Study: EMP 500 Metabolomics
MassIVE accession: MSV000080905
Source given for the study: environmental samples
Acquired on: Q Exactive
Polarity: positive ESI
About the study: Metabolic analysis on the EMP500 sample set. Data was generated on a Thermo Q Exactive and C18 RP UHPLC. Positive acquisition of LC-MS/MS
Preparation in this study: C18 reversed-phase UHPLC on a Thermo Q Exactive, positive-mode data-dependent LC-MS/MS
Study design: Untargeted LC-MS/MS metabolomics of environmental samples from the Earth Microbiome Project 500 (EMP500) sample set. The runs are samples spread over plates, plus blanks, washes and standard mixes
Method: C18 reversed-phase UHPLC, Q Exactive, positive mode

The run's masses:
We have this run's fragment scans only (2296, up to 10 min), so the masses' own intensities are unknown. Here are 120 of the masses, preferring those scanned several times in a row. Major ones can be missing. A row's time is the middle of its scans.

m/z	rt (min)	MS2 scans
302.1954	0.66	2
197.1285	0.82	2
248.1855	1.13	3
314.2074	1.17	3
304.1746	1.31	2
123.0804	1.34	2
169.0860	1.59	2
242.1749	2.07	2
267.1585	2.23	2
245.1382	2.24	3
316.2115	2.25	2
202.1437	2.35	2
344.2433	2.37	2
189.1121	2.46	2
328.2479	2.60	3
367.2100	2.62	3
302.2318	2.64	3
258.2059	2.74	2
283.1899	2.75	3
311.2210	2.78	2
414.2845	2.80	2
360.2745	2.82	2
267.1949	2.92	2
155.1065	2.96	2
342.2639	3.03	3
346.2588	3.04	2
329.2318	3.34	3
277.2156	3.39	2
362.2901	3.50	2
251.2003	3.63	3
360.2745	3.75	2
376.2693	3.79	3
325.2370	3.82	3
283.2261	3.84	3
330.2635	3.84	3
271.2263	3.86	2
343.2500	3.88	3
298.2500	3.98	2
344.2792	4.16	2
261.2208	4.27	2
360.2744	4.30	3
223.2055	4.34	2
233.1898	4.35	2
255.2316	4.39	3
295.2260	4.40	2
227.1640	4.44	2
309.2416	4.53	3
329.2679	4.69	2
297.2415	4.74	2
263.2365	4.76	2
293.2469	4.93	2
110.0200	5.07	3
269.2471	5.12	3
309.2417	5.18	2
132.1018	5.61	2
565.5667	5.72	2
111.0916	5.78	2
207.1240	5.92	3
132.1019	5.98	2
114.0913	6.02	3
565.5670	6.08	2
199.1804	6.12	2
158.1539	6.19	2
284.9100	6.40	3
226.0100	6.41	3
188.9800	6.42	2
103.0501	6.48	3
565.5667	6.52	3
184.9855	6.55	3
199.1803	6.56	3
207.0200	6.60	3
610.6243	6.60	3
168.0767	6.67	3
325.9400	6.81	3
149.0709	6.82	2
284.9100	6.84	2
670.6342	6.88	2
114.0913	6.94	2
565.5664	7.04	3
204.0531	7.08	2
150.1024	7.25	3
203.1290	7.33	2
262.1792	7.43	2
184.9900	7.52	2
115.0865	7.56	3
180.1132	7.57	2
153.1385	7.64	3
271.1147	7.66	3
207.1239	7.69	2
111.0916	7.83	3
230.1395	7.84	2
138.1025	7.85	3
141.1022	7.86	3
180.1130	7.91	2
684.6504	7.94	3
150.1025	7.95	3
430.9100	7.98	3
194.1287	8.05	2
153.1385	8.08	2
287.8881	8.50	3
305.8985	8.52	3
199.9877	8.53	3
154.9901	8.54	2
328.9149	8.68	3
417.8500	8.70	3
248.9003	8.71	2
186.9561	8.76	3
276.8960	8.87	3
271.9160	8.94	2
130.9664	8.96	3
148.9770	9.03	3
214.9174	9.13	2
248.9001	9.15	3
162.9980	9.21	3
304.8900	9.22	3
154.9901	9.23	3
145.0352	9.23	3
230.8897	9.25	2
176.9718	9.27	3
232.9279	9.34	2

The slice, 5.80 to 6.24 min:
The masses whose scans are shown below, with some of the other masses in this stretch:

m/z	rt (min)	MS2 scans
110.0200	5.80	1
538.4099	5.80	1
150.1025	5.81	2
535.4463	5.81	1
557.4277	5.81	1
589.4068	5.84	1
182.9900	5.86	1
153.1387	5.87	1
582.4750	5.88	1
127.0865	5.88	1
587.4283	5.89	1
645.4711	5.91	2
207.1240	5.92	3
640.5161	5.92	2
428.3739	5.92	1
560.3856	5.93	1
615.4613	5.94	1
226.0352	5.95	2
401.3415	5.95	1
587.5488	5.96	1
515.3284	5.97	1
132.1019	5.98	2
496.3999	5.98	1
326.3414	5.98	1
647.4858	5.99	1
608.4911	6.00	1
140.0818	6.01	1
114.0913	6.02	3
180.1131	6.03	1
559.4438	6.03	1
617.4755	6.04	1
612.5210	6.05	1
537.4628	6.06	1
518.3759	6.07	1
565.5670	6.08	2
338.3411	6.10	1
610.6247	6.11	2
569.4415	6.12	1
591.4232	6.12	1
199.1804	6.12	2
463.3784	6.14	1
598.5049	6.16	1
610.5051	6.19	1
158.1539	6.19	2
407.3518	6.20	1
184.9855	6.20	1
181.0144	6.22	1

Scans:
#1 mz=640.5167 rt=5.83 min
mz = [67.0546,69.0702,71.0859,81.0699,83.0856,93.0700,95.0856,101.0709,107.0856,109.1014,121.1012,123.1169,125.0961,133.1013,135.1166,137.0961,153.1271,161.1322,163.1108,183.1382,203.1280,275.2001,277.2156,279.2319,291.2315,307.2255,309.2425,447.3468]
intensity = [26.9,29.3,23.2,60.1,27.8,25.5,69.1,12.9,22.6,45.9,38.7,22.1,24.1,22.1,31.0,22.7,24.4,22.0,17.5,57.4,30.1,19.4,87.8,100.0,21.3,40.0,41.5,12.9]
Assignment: Ion formula probably C37H70NO7+. This spectrum alone may not be enough to confirm it.
Peak assignments: 67.0546 C5H7+ | 69.0702 C5H9+ | 71.0859 C5H11+ | 81.0699 C6H9+ | 83.0856 C6H11+ | 93.0700 C7H9+ | 95.0856 C7H11+ | 107.0856 C8H11+ | 109.1014 C8H13+ | 123.1169 C9H15+ | 125.0961 C8H13O+ | 133.1013 C10H13+ | 135.1166 C10H15+ | 137.0961 C9H13O+ | 153.1271 C10H17O+ | 161.1322 C12H17+ | 183.1382 C11H19O2+ | 203.1280 C10H19O4+ | 275.2001 C18H27O2+ | 277.2156 C18H29O2+ | 279.2319 C18H31O2+ | 291.2315 C19H31O2+ | 307.2255 C19H31O3+ | 309.2425 C19H33O3+

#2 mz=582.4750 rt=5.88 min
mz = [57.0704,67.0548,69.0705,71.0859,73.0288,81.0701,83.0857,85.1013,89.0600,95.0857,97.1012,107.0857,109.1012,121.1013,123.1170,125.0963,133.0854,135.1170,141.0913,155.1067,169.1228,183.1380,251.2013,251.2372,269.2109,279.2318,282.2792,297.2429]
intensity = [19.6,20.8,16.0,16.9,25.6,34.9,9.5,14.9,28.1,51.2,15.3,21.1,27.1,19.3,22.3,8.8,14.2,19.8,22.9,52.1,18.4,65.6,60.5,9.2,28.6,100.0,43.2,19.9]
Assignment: Ion formula probably C34H64NO6+. This ion alone may not settle the call.
Peak assignments: 57.0704 C4H9+ | 67.0548 C5H7+ | 69.0705 C5H9+ | 71.0859 C5H11+ | 73.0288 C3H5O2+ | 81.0701 C6H9+ | 83.0857 C6H11+ | 85.1013 C6H13+ | 95.0857 C7H11+ | 97.1012 C7H13+ | 107.0857 C8H11+ | 109.1012 C8H13+ | 123.1170 C9H15+ | 125.0963 C8H13O+ | 135.1170 C10H15+ | 141.0913 C8H13O2+ | 155.1067 C9H15O2+ | 169.1228 C10H17O2+ | 183.1380 C11H19O2+ | 251.2013 C16H27O2+ | 251.2372 C17H31O+ | 269.2109 C16H29O3+ | 279.2318 C18H31O2+ | 282.2792 C18H36NO+ | 297.2429 C18H33O3+

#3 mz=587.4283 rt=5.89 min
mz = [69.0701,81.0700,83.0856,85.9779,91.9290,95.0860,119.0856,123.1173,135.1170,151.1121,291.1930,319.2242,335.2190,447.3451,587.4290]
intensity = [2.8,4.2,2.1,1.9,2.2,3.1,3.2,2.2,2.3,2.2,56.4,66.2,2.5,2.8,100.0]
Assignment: Ion C34H60NaO6+, likely [M+Na]+ of C34H60O6; structure open.
Peak assignments: 69.0701 C5H9+ | 81.0700 C6H9+ | 95.0860 C7H11+ | 119.0856 C9H11+ | 291.1930 C16H28NaO3+ | 319.2242 C18H32NaO3+ | 587.4290 C34H60NaO6+ precursor

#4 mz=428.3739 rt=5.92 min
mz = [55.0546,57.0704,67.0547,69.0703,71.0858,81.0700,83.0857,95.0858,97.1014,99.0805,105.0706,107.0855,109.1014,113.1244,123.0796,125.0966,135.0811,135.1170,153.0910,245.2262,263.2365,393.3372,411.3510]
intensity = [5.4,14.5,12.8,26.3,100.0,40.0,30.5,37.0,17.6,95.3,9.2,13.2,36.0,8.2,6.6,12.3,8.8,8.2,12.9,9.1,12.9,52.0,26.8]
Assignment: The ion is C25H50NO4+.
Peak assignments: 55.0546 C4H7+ | 57.0704 C4H9+ | 67.0547 C5H7+ | 69.0703 C5H9+ | 71.0858 C5H11+ | 81.0700 C6H9+ | 83.0857 C6H11+ | 95.0858 C7H11+ | 97.1014 C7H13+ | 99.0805 C6H11O+ | 105.0706 C8H9+ | 107.0855 C8H11+ | 109.1014 C8H13+ | 123.0796 C8H11O+ | 125.0966 C8H13O+ | 135.0811 C9H11O+ | 135.1170 C10H15+ | 153.0910 C9H13O2+ | 393.3372 C25H45O3+

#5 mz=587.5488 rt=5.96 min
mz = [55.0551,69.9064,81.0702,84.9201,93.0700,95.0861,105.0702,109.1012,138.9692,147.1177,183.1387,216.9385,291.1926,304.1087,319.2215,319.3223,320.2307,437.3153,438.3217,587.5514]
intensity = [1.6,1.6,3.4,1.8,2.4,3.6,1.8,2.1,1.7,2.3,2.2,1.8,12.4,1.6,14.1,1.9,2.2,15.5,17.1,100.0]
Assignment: Ion formula probably C36H72N2NaO2+. This ion alone may not settle the call.

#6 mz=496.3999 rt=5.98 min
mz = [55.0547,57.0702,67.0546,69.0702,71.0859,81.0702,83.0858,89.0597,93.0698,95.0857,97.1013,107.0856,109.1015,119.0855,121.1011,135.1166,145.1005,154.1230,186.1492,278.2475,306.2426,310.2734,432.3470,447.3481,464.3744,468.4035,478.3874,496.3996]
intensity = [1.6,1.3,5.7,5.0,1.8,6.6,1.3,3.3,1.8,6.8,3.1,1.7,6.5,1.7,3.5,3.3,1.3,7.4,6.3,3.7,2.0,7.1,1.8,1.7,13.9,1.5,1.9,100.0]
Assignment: The ion is C29H54NO5+.
Peak assignments: 55.0547 C4H7+ | 57.0702 C4H9+ | 67.0546 C5H7+ | 69.0702 C5H9+ | 71.0859 C5H11+ | 81.0702 C6H9+ | 83.0858 C6H11+ | 93.0698 C7H9+ | 95.0857 C7H11+ | 97.1013 C7H13+ | 107.0856 C8H11+ | 109.1015 C8H13+ | 119.0855 C9H11+ | 135.1166 C10H15+ | 145.1005 C11H13+ | 154.1230 C9H16NO+ | 186.1492 C10H20NO2+ | 278.2475 C18H32NO+ | 306.2426 C19H32NO2+ | 310.2734 C19H36NO2+ | 432.3470 C27H46NO3+ | 447.3481 C28H47O4+ | 464.3744 C28H50NO4+ | 468.4035 C28H54NO4+ | 478.3874 C29H52NO4+ | 496.3996 C29H54NO5+ precursor

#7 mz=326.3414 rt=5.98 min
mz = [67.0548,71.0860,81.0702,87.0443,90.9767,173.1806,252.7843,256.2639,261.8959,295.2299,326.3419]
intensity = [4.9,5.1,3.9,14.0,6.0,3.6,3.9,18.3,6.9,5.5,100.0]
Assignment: The ion is C21H44NO+.

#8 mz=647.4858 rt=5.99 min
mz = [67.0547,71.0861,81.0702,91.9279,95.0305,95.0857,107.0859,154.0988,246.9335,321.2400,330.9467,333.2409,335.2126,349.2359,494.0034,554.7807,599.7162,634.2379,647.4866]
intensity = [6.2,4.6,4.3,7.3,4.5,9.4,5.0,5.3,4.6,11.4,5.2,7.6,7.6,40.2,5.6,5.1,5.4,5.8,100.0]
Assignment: Small ions: 107.0859 C8H11+, 95.0857 C7H11+, 81.0702 C6H9+, 71.0861 C5H11+, 67.0547 C5H7+. No formula scored well. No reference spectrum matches.

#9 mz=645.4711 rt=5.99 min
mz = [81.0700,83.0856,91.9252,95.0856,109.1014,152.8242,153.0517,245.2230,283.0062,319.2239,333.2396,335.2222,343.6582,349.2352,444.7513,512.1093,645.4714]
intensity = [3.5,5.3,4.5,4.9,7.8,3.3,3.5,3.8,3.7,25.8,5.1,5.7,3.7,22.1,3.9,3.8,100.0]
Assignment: Small ions: 109.1014 C8H13+, 95.0856 C7H11+, 83.0856 C6H11+, 81.0700 C6H9+. Tentative formulas, best first: C37H66NaO7+ 0.10. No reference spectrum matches.

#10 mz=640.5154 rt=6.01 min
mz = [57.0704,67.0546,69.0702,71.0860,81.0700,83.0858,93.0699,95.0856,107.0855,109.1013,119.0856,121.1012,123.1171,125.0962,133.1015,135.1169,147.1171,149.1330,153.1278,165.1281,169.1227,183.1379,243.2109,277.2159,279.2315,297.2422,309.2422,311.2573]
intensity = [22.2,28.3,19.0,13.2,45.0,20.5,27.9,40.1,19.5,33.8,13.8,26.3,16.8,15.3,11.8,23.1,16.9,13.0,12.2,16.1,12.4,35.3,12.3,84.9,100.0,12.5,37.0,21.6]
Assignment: Tentative formulas, best first: C37H70NO7+ 0.62. Assuming C37H70NO7+: fragments: 311.2573 C19H35O3+, 309.2422 C19H33O3+, 297.2422 C18H33O3+, 279.2315 C18H31O2+, 277.2159 C18H29O2+, 243.2109 C18H27+, 183.1379 C11H19O2+, 169.1227 C10H17O2+, 165.1281 C11H17O+, 153.1278 C10H17O+, 149.1330 C11H17+, 147.1171 C11H15+, 135.1169 C10H15+, 133.1015 C10H13+, 125.0962 C8H13O+, 123.1171 C9H15+, 119.0856 C9H11+, 109.1013 C8H13+, 107.0855 C8H11+, 95.0856 C7H11+, 93.0699 C7H9+, 83.0858 C6H11+, 81.0700 C6H9+, 71.0860 C5H11+, 69.0702 C5H9+, 67.0546 C5H7+, 57.0704 C4H9+. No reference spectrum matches.

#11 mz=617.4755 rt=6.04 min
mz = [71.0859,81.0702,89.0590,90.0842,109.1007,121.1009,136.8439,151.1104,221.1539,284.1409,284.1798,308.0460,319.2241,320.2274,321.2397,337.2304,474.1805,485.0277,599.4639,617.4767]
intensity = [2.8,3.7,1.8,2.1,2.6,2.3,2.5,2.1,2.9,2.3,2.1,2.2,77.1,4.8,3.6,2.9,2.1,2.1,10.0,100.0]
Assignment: Ion formula probably C36H66NaO6+. A better scan would help confirm this.
Peak assignments: 81.0702 C6H9+ | 319.2241 C18H32NaO3+ | 321.2397 C18H34NaO3+ | 599.4639 C36H64NaO5+ | 617.4767 C36H66NaO6+ precursor

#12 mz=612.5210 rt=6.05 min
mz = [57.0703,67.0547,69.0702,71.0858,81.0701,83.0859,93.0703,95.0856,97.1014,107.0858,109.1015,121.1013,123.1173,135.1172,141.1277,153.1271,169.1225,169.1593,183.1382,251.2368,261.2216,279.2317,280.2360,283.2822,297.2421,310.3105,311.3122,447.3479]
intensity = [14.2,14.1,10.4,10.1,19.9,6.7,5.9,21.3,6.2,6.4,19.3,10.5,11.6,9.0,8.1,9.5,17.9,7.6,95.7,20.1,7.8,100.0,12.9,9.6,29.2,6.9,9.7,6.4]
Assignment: Ion formula probably C36H70NO6+.
Peak assignments: 57.0703 C4H9+ | 67.0547 C5H7+ | 69.0702 C5H9+ | 71.0858 C5H11+ | 81.0701 C6H9+ | 83.0859 C6H11+ | 93.0703 C7H9+ | 95.0856 C7H11+ | 97.1014 C7H13+ | 107.0858 C8H11+ | 109.1015 C8H13+ | 123.1173 C9H15+ | 135.1172 C10H15+ | 141.1277 C9H17O+ | 153.1271 C10H17O+ | 169.1225 C10H17O2+ | 169.1593 C11H21O+ | 183.1382 C11H19O2+ | 251.2368 C17H31O+ | 261.2216 C18H29O+ | 279.2317 C18H31O2+ | 297.2421 C18H33O3+ | 310.3105 C20H40NO+

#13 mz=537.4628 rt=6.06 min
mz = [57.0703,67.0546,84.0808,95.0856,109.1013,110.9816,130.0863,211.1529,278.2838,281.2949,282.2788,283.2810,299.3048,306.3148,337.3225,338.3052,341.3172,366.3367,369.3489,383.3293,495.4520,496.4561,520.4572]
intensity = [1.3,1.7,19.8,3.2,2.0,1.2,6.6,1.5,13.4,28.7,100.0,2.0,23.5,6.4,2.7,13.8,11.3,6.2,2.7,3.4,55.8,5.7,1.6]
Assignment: Ion formula probably C32H61N2O4+.
Peak assignments: 84.0808 C5H10N+ | 130.0863 C6H12NO2+ | 278.2838 C19H36N+ | 281.2949 C18H37N2+ | 282.2788 C18H36NO+ | 299.3048 C18H39N2O+ | 306.3148 C21H40N+ | 338.3052 C21H40NO2+ | 341.3172 C20H41N2O2+ | 366.3367 C23H44NO2+ | 495.4520 C30H59N2O3+

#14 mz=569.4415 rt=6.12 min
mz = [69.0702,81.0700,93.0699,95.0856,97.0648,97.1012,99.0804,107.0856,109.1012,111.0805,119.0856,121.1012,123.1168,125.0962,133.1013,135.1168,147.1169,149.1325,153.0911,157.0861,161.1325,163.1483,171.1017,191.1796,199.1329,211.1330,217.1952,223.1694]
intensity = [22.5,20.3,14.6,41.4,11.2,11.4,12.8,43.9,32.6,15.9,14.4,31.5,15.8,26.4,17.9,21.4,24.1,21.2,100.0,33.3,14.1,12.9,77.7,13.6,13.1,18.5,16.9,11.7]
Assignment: Ion C33H61O7+, likely [M+H]+ of C33H60O7; structure open.
Peak assignments: 69.0702 C5H9+ | 81.0700 C6H9+ | 93.0699 C7H9+ | 95.0856 C7H11+ | 97.0648 C6H9O+ | 97.1012 C7H13+ | 99.0804 C6H11O+ | 107.0856 C8H11+ | 109.1012 C8H13+ | 111.0805 C7H11O+ | 119.0856 C9H11+ | 123.1168 C9H15+ | 125.0962 C8H13O+ | 133.1013 C10H13+ | 135.1168 C10H15+ | 147.1169 C11H15+ | 149.1325 C11H17+ | 153.0911 C9H13O2+ | 157.0861 C8H13O3+ | 161.1325 C12H17+ | 163.1483 C12H19+ | 171.1017 C9H15O3+ | 191.1796 C14H23+ | 199.1329 C11H19O3+ | 211.1330 C12H19O3+ | 217.1952 C16H25+ | 223.1694 C14H23O2+
Ranked candidates for C33H60O7 [M+H]+: CCCC(C)C=C(C)C(O)C(C)C=CCCC(O)C(C)C(O)C(C)C(O)C(C)C1OC(C(C)C(=O)O)CCC1C, p=0.27 | CCCCC=C(C)C(O)C(C)C=C(C)CCC(O)C(C)C(O)C(C)C(O)C(C)C1OC(C(C)C(=O)O)CCC1C, p=0.19 | CCCC(O)C=C(C)C(C)C(C)C=CCCC(O)C(C)C(O)C(C)C(O)C(C)C1OC(C(C)C(=O)O)CCC1C, p=0.04 | none of these, p=0.50

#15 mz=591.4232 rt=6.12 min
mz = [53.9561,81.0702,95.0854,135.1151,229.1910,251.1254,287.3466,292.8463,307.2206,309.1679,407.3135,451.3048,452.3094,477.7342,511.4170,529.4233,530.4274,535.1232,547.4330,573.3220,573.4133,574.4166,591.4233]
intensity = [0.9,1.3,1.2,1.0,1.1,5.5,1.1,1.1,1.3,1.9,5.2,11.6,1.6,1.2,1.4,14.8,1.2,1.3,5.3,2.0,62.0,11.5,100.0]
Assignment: Comes out with scan 14, and together they fit one molecule, C33H60O7, as [M+H]+ there and [M+Na]+ here. The ion is then C33H60NaO7+.
Peak assignments: 251.1254 C12H20NaO4+ | 407.3135 C23H44NaO4+ | 529.4233 C32H58NaO4+ | 547.4330 C32H60NaO5+ | 573.4133 C33H58NaO6+ | 591.4233 C33H60NaO7+ precursor
Ranked candidates for C33H60O7 [M+Na]+: CCCC(C)C=C(C)C(O)C(C)C=CCCC(O)C(C)C(O)C(C)C(O)C(C)C1OC(C(C)C(=O)O)CCC1C, p=0.48 | CCCCCCCCCCCCC(O)C1CCC(C(O)CCC(O)CCCCCC2CC(CC(C)=O)C(=O)O2)O1, p=0.11 | CCCC(O)C=C(C)C(C)C(C)C=CCCC(O)C(C)C(O)C(C)C(O)C(C)C1OC(C(C)C(=O)O)CCC1C, p=0.06 | CCCCC=C(C)C(O)C(C)C=C(C)CCC(O)C(C)C(O)C(C)C(O)C(C)C1OC(C(C)C(=O)O)CCC1C, p=0.04 | CCCCCCCCCCCCC(O)C1CCC(C(O)CCC(O)CCCCCC(O)CC2=CC(C)OC2=O)O1, p=0.03 | none of these, p=0.28

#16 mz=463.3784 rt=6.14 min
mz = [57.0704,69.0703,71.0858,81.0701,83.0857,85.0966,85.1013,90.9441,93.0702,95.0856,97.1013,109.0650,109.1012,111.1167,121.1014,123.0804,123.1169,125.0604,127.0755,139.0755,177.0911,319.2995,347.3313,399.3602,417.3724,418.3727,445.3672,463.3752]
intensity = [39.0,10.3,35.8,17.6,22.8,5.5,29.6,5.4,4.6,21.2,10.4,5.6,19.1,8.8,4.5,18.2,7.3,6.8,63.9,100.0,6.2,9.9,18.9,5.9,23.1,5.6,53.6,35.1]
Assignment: The ion is C29H51O4+.
Peak assignments: 57.0704 C4H9+ | 69.0703 C5H9+ | 71.0858 C5H11+ | 81.0701 C6H9+ | 83.0857 C6H11+ | 85.1013 C6H13+ | 93.0702 C7H9+ | 95.0856 C7H11+ | 97.1013 C7H13+ | 109.0650 C7H9O+ | 109.1012 C8H13+ | 111.1167 C8H15+ | 123.0804 C8H11O+ | 123.1169 C9H15+ | 125.0604 C7H9O2+ | 127.0755 C7H11O2+ | 139.0755 C8H11O2+ | 177.0911 C11H13O2+ | 319.2995 C22H39O+ | 347.3313 C24H43O+ | 399.3602 C28H47O+ | 417.3724 C28H49O2+ | 445.3672 C29H49O3+ | 463.3752 C29H51O4+ precursor

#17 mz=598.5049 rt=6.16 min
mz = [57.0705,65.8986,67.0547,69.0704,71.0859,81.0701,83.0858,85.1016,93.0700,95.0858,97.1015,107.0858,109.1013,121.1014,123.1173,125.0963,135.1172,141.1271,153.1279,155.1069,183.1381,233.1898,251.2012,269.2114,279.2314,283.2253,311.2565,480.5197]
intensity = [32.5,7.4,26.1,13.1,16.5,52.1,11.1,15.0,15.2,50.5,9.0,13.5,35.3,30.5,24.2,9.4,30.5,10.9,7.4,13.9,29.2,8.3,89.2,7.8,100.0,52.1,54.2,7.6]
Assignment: Ion formula probably C35H68NO6+.
Peak assignments: 57.0705 C4H9+ | 67.0547 C5H7+ | 69.0704 C5H9+ | 71.0859 C5H11+ | 81.0701 C6H9+ | 83.0858 C6H11+ | 85.1016 C6H13+ | 93.0700 C7H9+ | 95.0858 C7H11+ | 97.1015 C7H13+ | 107.0858 C8H11+ | 109.1013 C8H13+ | 123.1173 C9H15+ | 125.0963 C8H13O+ | 135.1172 C10H15+ | 141.1271 C9H17O+ | 153.1279 C10H17O+ | 155.1069 C9H15O2+ | 183.1381 C11H19O2+ | 233.1898 C16H25O+ | 251.2012 C16H27O2+ | 269.2114 C16H29O3+ | 279.2314 C18H31O2+
Ranked candidates for C35H64O6 [M+NH4]+: 4-deoxyannoreticuin, CCCCCCCCCCCCC(O)C1CCC(C(O)CCCCCC(O)CCCCCCC2=CC(C)OC2=O)O1, p=0.14 | Corossoline, CCCCCCCCCCCCC(O)C1CCC(C(O)CCCCC(O)CCCCCCCC2=CC(C)OC2=O)O1, p=0.08 | Giganin, CCCCCCCCCCCCCCC(O)C(O)CCC=CCCC(O)CCCCCC(O)CC1=CC(C)OC1=O, p=0.05 | Longifolicin, CCCCCCCCCCCCCCC(O)C1CCC(C(O)CCC(O)CCCCCCCC2=CC(C)OC2=O)O1, p=0.03 | Murisolin, CCCCCCCCCCCCC(O)C1CCC(C(O)CCCCCCCCCCC(O)CC2=CC(C)OC2=O)O1, p=0.03 | none of these, p=0.67

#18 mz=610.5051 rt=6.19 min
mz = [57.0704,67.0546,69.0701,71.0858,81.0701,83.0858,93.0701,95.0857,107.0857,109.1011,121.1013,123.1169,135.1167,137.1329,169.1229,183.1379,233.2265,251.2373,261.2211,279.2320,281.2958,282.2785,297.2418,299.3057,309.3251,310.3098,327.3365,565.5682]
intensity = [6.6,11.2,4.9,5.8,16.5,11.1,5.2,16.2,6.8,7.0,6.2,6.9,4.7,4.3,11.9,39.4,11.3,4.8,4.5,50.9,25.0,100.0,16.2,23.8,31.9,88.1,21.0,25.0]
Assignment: Small ions: 169.1229 C10H17O2+, 123.1169 C9H15+, 109.1011 C8H13+, 107.0857 C8H11+, 95.0857 C7H11+, 93.0701 C7H9+, 83.0858 C6H11+, 81.0701 C6H9+, 71.0858 C5H11+, 67.0546 C5H7+, 57.0704 C4H9+. No formula scored well. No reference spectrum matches.

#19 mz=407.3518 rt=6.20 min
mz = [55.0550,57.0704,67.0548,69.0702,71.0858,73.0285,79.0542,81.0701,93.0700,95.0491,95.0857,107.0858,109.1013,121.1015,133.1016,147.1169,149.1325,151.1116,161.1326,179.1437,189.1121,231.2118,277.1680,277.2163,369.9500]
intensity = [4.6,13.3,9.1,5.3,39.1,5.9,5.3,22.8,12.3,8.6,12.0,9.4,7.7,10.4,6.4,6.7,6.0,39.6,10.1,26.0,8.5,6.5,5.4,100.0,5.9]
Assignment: Ion formula probably C26H47O3+.
Peak assignments: 55.0550 C4H7+ | 57.0704 C4H9+ | 67.0548 C5H7+ | 69.0702 C5H9+ | 71.0858 C5H11+ | 73.0285 C3H5O2+ | 79.0542 C6H7+ | 81.0701 C6H9+ | 93.0700 C7H9+ | 95.0491 C6H7O+ | 95.0857 C7H11+ | 107.0858 C8H11+ | 109.1013 C8H13+ | 133.1016 C10H13+ | 147.1169 C11H15+ | 149.1325 C11H17+ | 151.1116 C10H15O+ | 161.1326 C12H17+ | 179.1437 C12H19O+ | 231.2118 C17H27+ | 277.2163 C18H29O2+

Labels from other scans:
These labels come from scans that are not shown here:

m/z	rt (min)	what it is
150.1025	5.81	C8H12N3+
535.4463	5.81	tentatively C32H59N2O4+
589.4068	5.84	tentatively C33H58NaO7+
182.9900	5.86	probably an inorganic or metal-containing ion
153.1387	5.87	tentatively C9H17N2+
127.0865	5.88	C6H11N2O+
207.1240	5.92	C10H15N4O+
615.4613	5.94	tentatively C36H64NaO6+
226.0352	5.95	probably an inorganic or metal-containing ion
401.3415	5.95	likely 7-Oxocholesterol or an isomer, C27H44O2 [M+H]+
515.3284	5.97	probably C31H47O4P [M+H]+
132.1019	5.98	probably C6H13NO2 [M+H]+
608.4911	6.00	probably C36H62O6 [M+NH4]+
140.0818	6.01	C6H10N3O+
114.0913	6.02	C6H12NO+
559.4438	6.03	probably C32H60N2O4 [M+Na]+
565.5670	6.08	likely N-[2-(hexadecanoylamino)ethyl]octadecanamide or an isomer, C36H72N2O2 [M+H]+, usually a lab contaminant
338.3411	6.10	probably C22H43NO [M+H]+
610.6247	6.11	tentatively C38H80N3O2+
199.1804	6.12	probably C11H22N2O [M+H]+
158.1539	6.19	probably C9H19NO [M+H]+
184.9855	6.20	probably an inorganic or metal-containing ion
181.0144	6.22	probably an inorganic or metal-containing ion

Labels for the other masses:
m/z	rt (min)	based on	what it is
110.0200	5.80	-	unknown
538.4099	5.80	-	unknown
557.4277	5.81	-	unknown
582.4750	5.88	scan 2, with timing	probably [M+NH4]+ of the molecule that gives 587.4283 (C34H60O6)
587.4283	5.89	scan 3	probably C34H60O6 [M+Na]+
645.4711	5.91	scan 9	unknown
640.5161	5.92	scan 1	tentatively C37H70NO7+
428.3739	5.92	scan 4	C25H50NO4+
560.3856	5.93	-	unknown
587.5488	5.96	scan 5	tentatively C36H72N2NaO2+
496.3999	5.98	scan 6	C29H54NO5+
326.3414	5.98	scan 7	probably C21H44NO+
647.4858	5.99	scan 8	unknown
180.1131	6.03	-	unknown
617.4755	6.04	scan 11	tentatively C36H66NaO6+
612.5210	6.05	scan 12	tentatively C36H70NO6+
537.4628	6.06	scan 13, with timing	probably [M+H]+ of the molecule that gives 559.4438 (C32H60N2O4)
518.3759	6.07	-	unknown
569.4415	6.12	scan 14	probably C33H60O7 [M+H]+
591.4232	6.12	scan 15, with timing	probably [M+Na]+ of the molecule that gives 569.4415 (C33H60O7)
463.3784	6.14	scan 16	C29H51O4+
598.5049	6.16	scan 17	tentatively C35H68NO6+
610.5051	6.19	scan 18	unknown
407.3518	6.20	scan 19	tentatively C26H47O3+

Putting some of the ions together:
- At 5.89 min, 2 masses probably come from one molecule, C34H60O6: 587.4283 [M+Na]+ and 582.4750 [M+NH4]+.
- At 6.03 min, 2 masses probably come from one molecule, C32H60N2O4: 559.4438 [M+Na]+ and 537.4628 [M+H]+.
- At 6.12 min, 2 masses probably come from one molecule, C33H60O7: 569.4415 [M+H]+ and 591.4232 [M+Na]+.